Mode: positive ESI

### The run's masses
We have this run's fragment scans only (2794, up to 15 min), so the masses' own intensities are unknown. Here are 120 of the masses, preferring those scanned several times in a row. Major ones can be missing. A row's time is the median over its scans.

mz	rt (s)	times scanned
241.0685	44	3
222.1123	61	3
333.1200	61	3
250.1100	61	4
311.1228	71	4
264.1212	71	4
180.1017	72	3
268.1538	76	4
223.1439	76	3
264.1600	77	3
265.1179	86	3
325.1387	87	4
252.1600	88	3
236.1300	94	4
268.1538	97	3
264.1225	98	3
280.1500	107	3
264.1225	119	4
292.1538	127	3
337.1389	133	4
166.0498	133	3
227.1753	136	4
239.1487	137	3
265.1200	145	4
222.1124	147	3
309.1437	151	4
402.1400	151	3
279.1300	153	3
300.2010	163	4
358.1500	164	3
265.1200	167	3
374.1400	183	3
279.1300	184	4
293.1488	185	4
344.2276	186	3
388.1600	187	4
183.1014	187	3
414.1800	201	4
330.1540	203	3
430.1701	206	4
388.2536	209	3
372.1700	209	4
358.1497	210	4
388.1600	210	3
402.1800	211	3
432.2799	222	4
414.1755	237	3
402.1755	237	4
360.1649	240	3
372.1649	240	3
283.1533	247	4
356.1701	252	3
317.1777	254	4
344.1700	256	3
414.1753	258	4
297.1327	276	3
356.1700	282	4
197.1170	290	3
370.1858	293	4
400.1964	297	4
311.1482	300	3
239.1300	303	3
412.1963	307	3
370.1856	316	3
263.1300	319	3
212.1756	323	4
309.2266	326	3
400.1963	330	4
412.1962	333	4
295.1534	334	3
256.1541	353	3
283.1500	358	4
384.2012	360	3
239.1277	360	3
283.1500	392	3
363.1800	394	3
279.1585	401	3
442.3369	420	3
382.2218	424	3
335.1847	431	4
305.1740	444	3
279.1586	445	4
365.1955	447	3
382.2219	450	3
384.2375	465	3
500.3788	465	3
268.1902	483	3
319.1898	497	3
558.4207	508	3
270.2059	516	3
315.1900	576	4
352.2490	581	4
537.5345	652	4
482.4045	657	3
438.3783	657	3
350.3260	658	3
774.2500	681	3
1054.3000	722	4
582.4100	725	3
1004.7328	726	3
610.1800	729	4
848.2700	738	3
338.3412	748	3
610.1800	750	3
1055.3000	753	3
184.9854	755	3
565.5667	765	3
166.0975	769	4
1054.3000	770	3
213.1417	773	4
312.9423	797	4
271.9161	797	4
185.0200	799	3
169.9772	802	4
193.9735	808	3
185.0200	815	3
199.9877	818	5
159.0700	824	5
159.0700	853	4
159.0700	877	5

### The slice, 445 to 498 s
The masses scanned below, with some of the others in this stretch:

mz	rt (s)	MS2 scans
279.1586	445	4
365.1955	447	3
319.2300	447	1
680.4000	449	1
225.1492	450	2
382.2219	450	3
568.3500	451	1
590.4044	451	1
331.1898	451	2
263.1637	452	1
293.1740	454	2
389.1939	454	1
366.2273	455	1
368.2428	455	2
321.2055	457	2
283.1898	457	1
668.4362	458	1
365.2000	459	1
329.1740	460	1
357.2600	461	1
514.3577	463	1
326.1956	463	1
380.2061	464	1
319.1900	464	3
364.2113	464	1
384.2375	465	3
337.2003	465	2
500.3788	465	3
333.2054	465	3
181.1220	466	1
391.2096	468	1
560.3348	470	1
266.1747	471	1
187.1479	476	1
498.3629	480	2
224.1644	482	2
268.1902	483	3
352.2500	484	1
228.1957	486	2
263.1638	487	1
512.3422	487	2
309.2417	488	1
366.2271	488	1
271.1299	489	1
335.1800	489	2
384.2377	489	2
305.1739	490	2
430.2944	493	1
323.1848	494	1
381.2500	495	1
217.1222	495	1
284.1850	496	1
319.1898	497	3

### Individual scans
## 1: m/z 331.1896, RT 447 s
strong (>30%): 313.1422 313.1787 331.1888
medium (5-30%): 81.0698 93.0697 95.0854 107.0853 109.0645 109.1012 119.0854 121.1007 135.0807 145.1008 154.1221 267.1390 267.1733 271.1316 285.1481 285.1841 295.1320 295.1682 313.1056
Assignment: Composition C20H27O4+; not identified further. Estimated probability 1.00.
Peak assignments:
- 81.0698 C6H9+
- 93.0697 C7H9+
- 95.0854 C7H11+
- 107.0853 C8H11+
- 109.0645 C7H9O+
- 109.1012 C8H13+
- 119.0854 C9H11+
- 267.1733 C19H23O+ loss of CH2O2 + H2O
- 271.1316 C17H19O3+ loss of C3H8O
- 285.1481 C18H21O3+ loss of C2H6O
- 285.1841 C19H25O2+ loss of CH2O2
- 295.1682 C20H23O2+ loss of 2 H2O
- 313.1787 C20H25O3+ loss of H2O
- 331.1888 precursor

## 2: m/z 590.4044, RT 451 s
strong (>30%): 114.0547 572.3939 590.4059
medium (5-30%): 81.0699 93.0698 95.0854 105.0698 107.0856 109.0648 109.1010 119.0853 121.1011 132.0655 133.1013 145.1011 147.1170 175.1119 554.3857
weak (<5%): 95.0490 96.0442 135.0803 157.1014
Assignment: Composition C34H56NO7+; not identified further. Estimated probability 1.00.
Peak assignments:
- 81.0699 C6H9+
- 93.0698 C7H9+
- 95.0490 C6H7O+
- 95.0854 C7H11+
- 96.0442 C5H6NO+
- 105.0698 C8H9+
- 107.0856 C8H11+
- 109.0648 C7H9O+
- 109.1010 C8H13+
- 114.0547 C5H8NO2+
- 119.0853 C9H11+
- 132.0655 C5H10NO3+
- 147.1170 C11H15+
- 157.1014 C12H13+
- 175.1119 C12H15O+
- 572.3939 C34H54NO6+ loss of H2O
- 590.4059 precursor

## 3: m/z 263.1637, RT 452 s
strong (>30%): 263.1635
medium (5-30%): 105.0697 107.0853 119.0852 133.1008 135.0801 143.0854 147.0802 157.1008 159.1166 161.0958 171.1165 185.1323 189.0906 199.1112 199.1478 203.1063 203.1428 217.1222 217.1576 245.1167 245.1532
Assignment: Composition C16H23O3+; not identified further. Estimated probability 1.00.
Peak assignments:
- 105.0697 C8H9+
- 107.0853 C8H11+
- 119.0852 C9H11+
- 143.0854 C11H11+
- 147.0802 C10H11O+
- 157.1008 C12H13+
- 161.0958 C11H13O+
- 171.1165 C13H15+ loss of C3H8O3
- 185.1323 C14H17+ loss of C2H6O3
- 189.0906 C12H13O2+ loss of C4H10O
- 199.1112 C14H15O+
- 199.1478 C15H19+ loss of CH2O2 + H2O
- 203.1063 C13H15O2+ loss of C3H8O
- 203.1428 C14H19O+ loss of C2H4O2
- 217.1222 C14H17O2+ loss of C2H6O
- 217.1576 C15H21O+ loss of CH2O2
- 245.1532 C16H21O2+ loss of H2O
- 263.1635 precursor

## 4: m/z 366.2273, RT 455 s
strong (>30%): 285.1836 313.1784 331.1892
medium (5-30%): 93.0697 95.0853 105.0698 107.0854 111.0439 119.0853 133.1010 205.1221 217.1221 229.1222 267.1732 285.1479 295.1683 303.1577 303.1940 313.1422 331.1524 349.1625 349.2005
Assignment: Ion C20H32NO5+, likely [M+NH4]+ of C20H28O5; structure open. Estimated probability 1.00. Likely class: Prenol lipids.
Candidates for C20H28O5 [M+NH4]+, with the chance of each:
- CC1CC(O)C2(C)C(C(=O)O)=CCCC2C1(C)CCC1=CCOC1=O 0.14
- CC1=CCCC2C1(C(=O)O)CCC(C)C2(C)CCC1=CC(O)OC1=O 0.04
- none of these 0.82
Peak assignments:
- 93.0697 C7H9+
- 95.0853 C7H11+
- 105.0698 C8H9+
- 107.0854 C8H11+
- 111.0439 C6H7O2+
- 119.0853 C9H11+
- 205.1221 C13H17O2+
- 217.1221 C14H17O2+
- 267.1732 C19H23O+
- 285.1479 C18H21O3+
- 285.1836 C19H25O2+
- 295.1683 C20H23O2+
- 303.1577 C18H23O4+
- 303.1940 C19H27O3+ loss of CH5NO2
- 313.1784 C20H25O3+ loss of 2 H2O + NH3
- 331.1892 C20H27O4+ loss of H2O + NH3
- 349.2005 C20H29O5+ loss of NH3

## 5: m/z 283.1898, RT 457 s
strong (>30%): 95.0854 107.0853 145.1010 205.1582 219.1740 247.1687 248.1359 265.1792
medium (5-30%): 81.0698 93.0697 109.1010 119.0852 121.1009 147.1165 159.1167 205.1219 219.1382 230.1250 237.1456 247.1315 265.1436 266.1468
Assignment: Ion C16H27O4+, likely [M+H]+ of C16H26O4; structure open. Estimated probability 0.92.
Peak assignments:
- 81.0698 C6H9+
- 93.0697 C7H9+
- 95.0854 C7H11+
- 107.0853 C8H11+
- 109.1010 C8H13+
- 119.0852 C9H11+
- 147.1165 C11H15+
- 205.1219 C13H17O2+
- 205.1582 C14H21O+ loss of C2H6O3
- 219.1382 C14H19O2+
- 219.1740 C15H23O+ loss of CH2O2 + H2O
- 247.1687 C16H23O2+ loss of 2 H2O
- 265.1792 C16H25O3+ loss of H2O

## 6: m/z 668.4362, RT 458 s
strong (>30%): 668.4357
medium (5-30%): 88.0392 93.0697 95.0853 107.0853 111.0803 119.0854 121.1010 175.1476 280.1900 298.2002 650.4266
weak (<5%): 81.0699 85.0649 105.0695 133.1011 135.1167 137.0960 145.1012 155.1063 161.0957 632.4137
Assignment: Composition C36H62NO10+; not identified further. Estimated probability 0.99.
Peak assignments:
- 81.0699 C6H9+
- 85.0649 C5H9O+
- 88.0392 C3H6NO2+
- 93.0697 C7H9+
- 95.0853 C7H11+
- 105.0695 C8H9+
- 107.0853 C8H11+
- 111.0803 C7H11O+
- 119.0854 C9H11+
- 135.1167 C10H15+
- 137.0960 C9H13O+
- 155.1063 C9H15O2+
- 161.0957 C11H13O+
- 175.1476 C13H19+
- 280.1900 C16H26NO3+
- 298.2002 C16H28NO4+
- 632.4137 C36H58NO8+ loss of 2 H2O
- 650.4266 C36H60NO9+ loss of H2O
- 668.4357 precursor

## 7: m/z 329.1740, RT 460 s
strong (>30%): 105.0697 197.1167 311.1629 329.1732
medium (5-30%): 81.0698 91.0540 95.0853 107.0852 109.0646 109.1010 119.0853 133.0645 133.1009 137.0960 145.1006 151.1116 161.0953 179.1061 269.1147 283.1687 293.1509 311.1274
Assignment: Composition C20H25O4+; not identified further. Estimated probability 1.00.
Peak assignments:
- 81.0698 C6H9+
- 91.0540 C7H7+
- 95.0853 C7H11+
- 105.0697 C8H9+
- 107.0852 C8H11+
- 109.0646 C7H9O+
- 109.1010 C8H13+
- 119.0853 C9H11+
- 133.0645 C9H9O+
- 137.0960 C9H13O+
- 151.1116 C10H15O+
- 161.0953 C11H13O+
- 179.1061 C11H15O2+
- 197.1167 C11H17O3+
- 283.1687 C19H23O2+ loss of CH2O2
- 311.1629 C20H23O3+ loss of H2O
- 329.1732 precursor

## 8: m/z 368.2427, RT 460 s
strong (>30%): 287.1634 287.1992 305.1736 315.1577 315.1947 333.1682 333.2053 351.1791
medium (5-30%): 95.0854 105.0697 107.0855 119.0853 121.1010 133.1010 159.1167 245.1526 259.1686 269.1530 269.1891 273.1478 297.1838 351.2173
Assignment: Ion C20H34NO5+, likely [M+NH4]+ of C20H30O5; structure open. Estimated probability 0.90.
Peak assignments:
- 95.0854 C7H11+
- 105.0697 C8H9+
- 107.0855 C8H11+
- 119.0853 C9H11+
- 259.1686 C17H23O2+
- 269.1530 C18H21O2+
- 269.1891 C19H25O+
- 273.1478 C17H21O3+
- 287.1634 C18H23O3+
- 287.1992 C19H27O2+
- 297.1838 C20H25O2+
- 305.1736 C18H25O4+
- 315.1947 C20H27O3+ loss of 2 H2O + NH3
- 333.2053 C20H29O4+ loss of H2O + NH3

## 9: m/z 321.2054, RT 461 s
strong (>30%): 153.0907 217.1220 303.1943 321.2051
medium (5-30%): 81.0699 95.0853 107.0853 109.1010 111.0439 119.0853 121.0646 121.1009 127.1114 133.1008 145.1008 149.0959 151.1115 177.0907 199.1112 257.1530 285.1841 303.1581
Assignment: Composition C19H29O4+; not identified further. Estimated probability 1.00.
Peak assignments:
- 81.0699 C6H9+
- 95.0853 C7H11+
- 107.0853 C8H11+
- 109.1010 C8H13+
- 111.0439 C6H7O2+
- 119.0853 C9H11+
- 121.0646 C8H9O+
- 127.1114 C8H15O+
- 149.0959 C10H13O+
- 151.1115 C10H15O+
- 153.0907 C9H13O2+
- 177.0907 C11H13O2+
- 217.1220 C14H17O2+
- 257.1530 C17H21O2+
- 285.1841 C19H25O2+ loss of 2 H2O
- 303.1943 C19H27O3+ loss of H2O
- 321.2051 precursor

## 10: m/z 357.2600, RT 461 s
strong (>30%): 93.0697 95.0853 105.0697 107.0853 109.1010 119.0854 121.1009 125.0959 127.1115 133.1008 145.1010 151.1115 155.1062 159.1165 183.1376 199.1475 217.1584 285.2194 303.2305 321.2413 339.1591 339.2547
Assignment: By mass alone: 155.1062 C9H15O2+, 151.1115 C10H15O+, 127.1115 C8H15O+, 125.0959 C8H13O+, 119.0854 C9H11+, 109.1010 C8H13+, 107.0853 C8H11+, 105.0697 C8H9+, 95.0853 C7H11+, 93.0697 C7H9+.

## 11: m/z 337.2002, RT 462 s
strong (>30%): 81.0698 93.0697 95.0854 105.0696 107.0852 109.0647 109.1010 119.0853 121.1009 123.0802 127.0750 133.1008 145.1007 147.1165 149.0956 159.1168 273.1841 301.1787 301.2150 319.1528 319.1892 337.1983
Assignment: Composition C19H29O5+; not identified further. Estimated probability 1.00.
Peak assignments:
- 81.0698 C6H9+
- 93.0697 C7H9+
- 95.0854 C7H11+
- 105.0696 C8H9+
- 107.0852 C8H11+
- 109.0647 C7H9O+
- 109.1010 C8H13+
- 119.0853 C9H11+
- 127.0750 C7H11O2+
- 147.1165 C11H15+
- 149.0956 C10H13O+
- 273.1841 C18H25O2+ loss of CH2O2 + H2O
- 301.1787 C19H25O3+ loss of 2 H2O
- 319.1892 C19H27O4+ loss of H2O
- 337.1983 precursor

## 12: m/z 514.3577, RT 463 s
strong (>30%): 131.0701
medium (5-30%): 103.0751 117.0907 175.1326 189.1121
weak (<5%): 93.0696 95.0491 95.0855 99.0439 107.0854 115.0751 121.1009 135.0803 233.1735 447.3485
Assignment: Ion C24H52NO10+, likely [M+NH4]+ of C24H48O10; structure open. Estimated probability 0.95. Likely class: Organooxygen compounds.
Candidates for C24H48O10 [M+NH4]+, with the chance of each:
- CC(O)COC(C)COC(C)COC(C)COC(C)COC(C)COC(C)COC(C)C(=O)O (in silico) 0.13
- CC(O)COC(C)COC(C)COC(C)COC(C)COC(C)COC(C)COCCC(=O)O 0.10
- CC(O)COC(C)COC(C)COC(C)C(=O)OC(C)COC(C)COC(C)COC(C)CO 0.04
- none of these 0.73
Peak assignments:
- 103.0751 C5H11O2+
- 117.0907 C6H13O2+
- 131.0701 C6H11O3+
- 175.1326 C9H19O3+
- 189.1121 C9H17O4+

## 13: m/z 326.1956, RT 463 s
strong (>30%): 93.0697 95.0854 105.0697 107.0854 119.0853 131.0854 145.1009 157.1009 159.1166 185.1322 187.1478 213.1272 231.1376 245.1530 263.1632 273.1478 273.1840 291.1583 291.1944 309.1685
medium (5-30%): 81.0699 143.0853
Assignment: Ion C17H28NO5+, likely [M+NH4]+ of C17H24O5; structure open. Estimated probability 0.99.
Peak assignments:
- 81.0699 C6H9+
- 93.0697 C7H9+
- 95.0854 C7H11+
- 105.0697 C8H9+
- 107.0854 C8H11+
- 119.0853 C9H11+
- 131.0854 C10H11+
- 143.0853 C11H11+
- 157.1009 C12H13+
- 185.1322 C14H17+
- 187.1478 C14H19+
- 213.1272 C15H17O+
- 231.1376 C15H19O2+
- 245.1530 C16H21O2+
- 263.1632 C16H23O3+ loss of CH5NO2
- 273.1478 C17H21O3+ loss of 2 H2O + NH3
- 291.1583 C17H23O4+ loss of H2O + NH3
- 309.1685 C17H25O5+ loss of NH3

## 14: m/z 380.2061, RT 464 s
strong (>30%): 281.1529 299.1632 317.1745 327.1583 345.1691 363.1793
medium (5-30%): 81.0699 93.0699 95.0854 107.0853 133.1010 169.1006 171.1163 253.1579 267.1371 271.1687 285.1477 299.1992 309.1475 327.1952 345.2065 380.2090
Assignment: Ion C20H30NO6+, likely [M+NH4]+ of C20H26O6; structure open. Estimated probability 0.99.
Peak assignments:
- 81.0699 C6H9+
- 93.0699 C7H9+
- 95.0854 C7H11+
- 107.0853 C8H11+
- 169.1006 C13H13+
- 171.1163 C13H15+
- 253.1579 C18H21O+
- 267.1371 C18H19O2+
- 271.1687 C18H23O2+
- 281.1529 C19H21O2+
- 285.1477 C18H21O3+
- 299.1632 C19H23O3+
- 309.1475 C20H21O3+
- 317.1745 C19H25O4+ loss of CH5NO2
- 327.1583 C20H23O4+ loss of 2 H2O + NH3
- 345.1691 C20H25O5+ loss of H2O + NH3
- 363.1793 C20H27O6+ loss of NH3
- 380.2090 precursor

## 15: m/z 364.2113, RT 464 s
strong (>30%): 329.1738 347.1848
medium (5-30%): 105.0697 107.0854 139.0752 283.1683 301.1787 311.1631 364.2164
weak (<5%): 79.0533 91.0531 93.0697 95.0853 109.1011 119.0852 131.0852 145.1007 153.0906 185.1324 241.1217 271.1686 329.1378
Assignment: Ion C20H30NO5+, likely [M+NH4]+ of C20H26O5; structure open. Estimated probability 0.99.
Peak assignments:
- 93.0697 C7H9+
- 105.0697 C8H9+
- 107.0854 C8H11+
- 119.0852 C9H11+
- 139.0752 C8H11O2+
- 283.1683 C19H23O2+
- 301.1787 C19H25O3+ loss of CH5NO2
- 311.1631 C20H23O3+ loss of 2 H2O + NH3
- 329.1738 C20H25O4+ loss of H2O + NH3
- 347.1848 C20H27O5+ loss of NH3

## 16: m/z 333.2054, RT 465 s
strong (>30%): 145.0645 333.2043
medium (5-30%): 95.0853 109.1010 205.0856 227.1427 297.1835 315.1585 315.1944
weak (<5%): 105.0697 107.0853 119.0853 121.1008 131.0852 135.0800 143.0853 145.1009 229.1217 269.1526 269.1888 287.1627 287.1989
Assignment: Composition C20H29O4+; not identified further. Estimated probability 1.00.
Peak assignments:
- 95.0853 C7H11+
- 105.0697 C8H9+
- 107.0853 C8H11+
- 109.1010 C8H13+
- 119.0853 C9H11+
- 143.0853 C11H11+
- 145.0645 C10H9O+
- 205.0856 C12H13O3+
- 227.1427 C16H19O+
- 229.1217 C15H17O2+
- 269.1526 C18H21O2+
- 269.1888 C19H25O+ loss of CH2O2 + H2O
- 287.1627 C18H23O3+ loss of C2H6O
- 297.1835 C20H25O2+ loss of 2 H2O
- 315.1944 C20H27O3+ loss of H2O
- 333.2043 precursor

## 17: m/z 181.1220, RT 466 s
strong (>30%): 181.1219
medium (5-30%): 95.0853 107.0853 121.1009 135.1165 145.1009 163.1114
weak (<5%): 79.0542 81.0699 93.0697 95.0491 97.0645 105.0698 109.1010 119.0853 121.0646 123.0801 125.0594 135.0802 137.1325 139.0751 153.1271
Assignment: Neutral formula C11H16O2 ([M+H]+); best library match Dihydroactinidiolide, SMILES C1(=O)C=C2C(C)(C)CCCC2(C)O1. (Organoheterocyclic compounds / Benzofurans).
Peak assignments:
- 79.0542 C6H7+
- 81.0699 C6H9+
- 93.0697 C7H9+ loss of C4H8O2
- 95.0853 C7H11+ loss of C4H6O2
- 97.0645 C6H9O+ loss of C5H8O
- 105.0698 C8H9+ loss of C3H8O2
- 107.0853 C8H11+ loss of C3H6O2
- 109.1010 C8H13+ loss of C3H4O2
- 119.0853 C9H11+ loss of C2H6O2
- 121.0646 C8H9O+ loss of C3H8O
- 125.0594 C7H9O2+ loss of C4H8
- 135.1165 C10H15+ loss of CH2O2
- 137.1325 C10H17+ loss of CO2
- 139.0751 C8H11O2+ loss of C3H6
- 153.1271 C10H17O+ loss of CO
- 163.1114 C11H15O+ loss of H2O
- 181.1219 precursor

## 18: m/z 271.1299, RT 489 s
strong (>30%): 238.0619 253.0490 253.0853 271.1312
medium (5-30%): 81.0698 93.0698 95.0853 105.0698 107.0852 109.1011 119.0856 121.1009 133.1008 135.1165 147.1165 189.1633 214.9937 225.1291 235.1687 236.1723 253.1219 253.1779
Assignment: Composition C15H20NaO3+; not identified further. A better scan would help confirm this.

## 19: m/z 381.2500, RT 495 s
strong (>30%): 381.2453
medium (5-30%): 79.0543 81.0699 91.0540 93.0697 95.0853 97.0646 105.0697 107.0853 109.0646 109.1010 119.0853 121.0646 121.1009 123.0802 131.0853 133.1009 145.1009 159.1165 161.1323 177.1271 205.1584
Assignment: By mass alone: 161.1323 C12H17+, 131.0853 C10H11+, 121.0646 C8H9O+, 119.0853 C9H11+, 109.1010 C8H13+, 109.0646 C7H9O+, 107.0853 C8H11+, 105.0697 C8H9+, 97.0646 C6H9O+, 95.0853 C7H11+, 93.0697 C7H9+, 91.0540 C7H7+, 81.0699 C6H9+, 79.0543 C6H7+. Commonly read as 91.0540 (benzyl or tropylium), though other structures fit.

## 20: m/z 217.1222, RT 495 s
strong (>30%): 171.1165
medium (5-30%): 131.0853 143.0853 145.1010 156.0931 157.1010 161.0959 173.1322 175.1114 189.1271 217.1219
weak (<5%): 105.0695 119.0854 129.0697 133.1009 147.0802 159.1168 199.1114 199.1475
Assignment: Composition C14H17O2+; not identified further. Estimated probability 1.00.
Peak assignments:
- 131.0853 C10H11+ loss of C4H6O2
- 143.0853 C11H11+ loss of C3H6O2
- 156.0931 C12H12+•
- 157.1010 C12H13+ loss of C2H4O2
- 161.0959 C11H13O+ loss of C3H4O
- 171.1165 C13H15+ loss of CH2O2
- 173.1322 C13H17+ loss of CO2
- 175.1114 C12H15O+ loss of C2H2O
- 189.1271 C13H17O+ loss of CO
- 217.1219 precursor

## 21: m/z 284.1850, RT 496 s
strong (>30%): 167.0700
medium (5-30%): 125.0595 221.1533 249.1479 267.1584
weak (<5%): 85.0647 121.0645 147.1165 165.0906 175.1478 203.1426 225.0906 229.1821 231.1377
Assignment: Composition C15H26NO4+; not identified further. Estimated probability 1.00.
Peak assignments:
- 125.0595 C7H9O2+
- 147.1165 C11H15+
- 167.0700 C9H11O3+
- 175.1478 C13H19+
- 203.1426 C14H19O+
- 221.1533 C14H21O2+ loss of CH5NO2
- 249.1479 C15H21O3+ loss of H2O + NH3
- 267.1584 C15H23O4+ loss of NH3

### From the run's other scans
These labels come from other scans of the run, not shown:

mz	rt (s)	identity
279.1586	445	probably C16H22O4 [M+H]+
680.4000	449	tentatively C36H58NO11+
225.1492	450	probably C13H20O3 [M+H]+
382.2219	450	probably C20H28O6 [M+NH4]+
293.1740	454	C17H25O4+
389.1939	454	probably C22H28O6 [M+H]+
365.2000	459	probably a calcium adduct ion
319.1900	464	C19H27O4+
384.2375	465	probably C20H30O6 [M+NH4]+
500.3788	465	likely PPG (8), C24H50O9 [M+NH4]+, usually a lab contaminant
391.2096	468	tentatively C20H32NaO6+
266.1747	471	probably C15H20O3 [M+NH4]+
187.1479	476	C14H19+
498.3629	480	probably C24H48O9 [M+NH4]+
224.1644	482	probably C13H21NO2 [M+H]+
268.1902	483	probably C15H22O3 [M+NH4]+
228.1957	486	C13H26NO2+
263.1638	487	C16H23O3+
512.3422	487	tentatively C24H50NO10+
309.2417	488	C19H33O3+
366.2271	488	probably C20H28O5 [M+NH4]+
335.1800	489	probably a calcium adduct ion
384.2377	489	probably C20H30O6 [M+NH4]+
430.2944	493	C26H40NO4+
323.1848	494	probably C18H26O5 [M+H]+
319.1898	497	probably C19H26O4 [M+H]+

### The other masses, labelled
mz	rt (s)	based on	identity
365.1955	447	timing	probably [M+H]+ of the molecule that gives 382.2219 (C20H28O6)
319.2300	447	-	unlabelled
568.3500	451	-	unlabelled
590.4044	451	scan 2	C34H56NO7+
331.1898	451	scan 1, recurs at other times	C20H27O4+ (perhaps background, or a peak's tail)
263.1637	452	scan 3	C16H23O3+
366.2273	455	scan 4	probably C20H28O5 [M+NH4]+
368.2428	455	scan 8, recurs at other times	probably C20H30O5 [M+NH4]+ (perhaps background, or a peak's tail)
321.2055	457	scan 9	C19H29O4+
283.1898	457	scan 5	probably C16H26O4 [M+H]+
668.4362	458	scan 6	C36H62NO10+
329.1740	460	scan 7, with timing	probably [M+H-H2O]+ of the molecule that gives 364.2113 (C20H26O5)
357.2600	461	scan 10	unlabelled
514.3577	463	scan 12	probably C24H48O10 [M+NH4]+
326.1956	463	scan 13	probably C17H24O5 [M+NH4]+
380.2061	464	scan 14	probably C20H26O6 [M+NH4]+
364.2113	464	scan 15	probably C20H26O5 [M+NH4]+
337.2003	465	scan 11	C19H29O5+
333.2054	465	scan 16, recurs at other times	C20H29O4+ (perhaps background, or a peak's tail)
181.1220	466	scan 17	putatively Dihydroactinidiolide, C11H16O2 [M+H]+
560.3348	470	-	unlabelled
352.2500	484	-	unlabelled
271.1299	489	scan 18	probably C15H20NaO3+
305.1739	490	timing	probably [M+H-H2O]+ of the molecule that gives 323.1848 (C18H26O5)
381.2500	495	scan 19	unlabelled
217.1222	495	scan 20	C14H17O2+
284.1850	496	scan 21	C15H26NO4+

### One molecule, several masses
- At 450 s, 2 masses probably come from one molecule, C20H28O6: 382.2219 [M+NH4]+ and 365.1955 [M+H]+.
- At 464 s, 2 masses probably come from one molecule, C20H26O5: 364.2113 [M+NH4]+ and 329.1740 [M+H-H2O]+.
- At 494 s, 2 masses probably come from one molecule, C18H26O5: 323.1848 [M+H]+ and 305.1739 [M+H-H2O]+.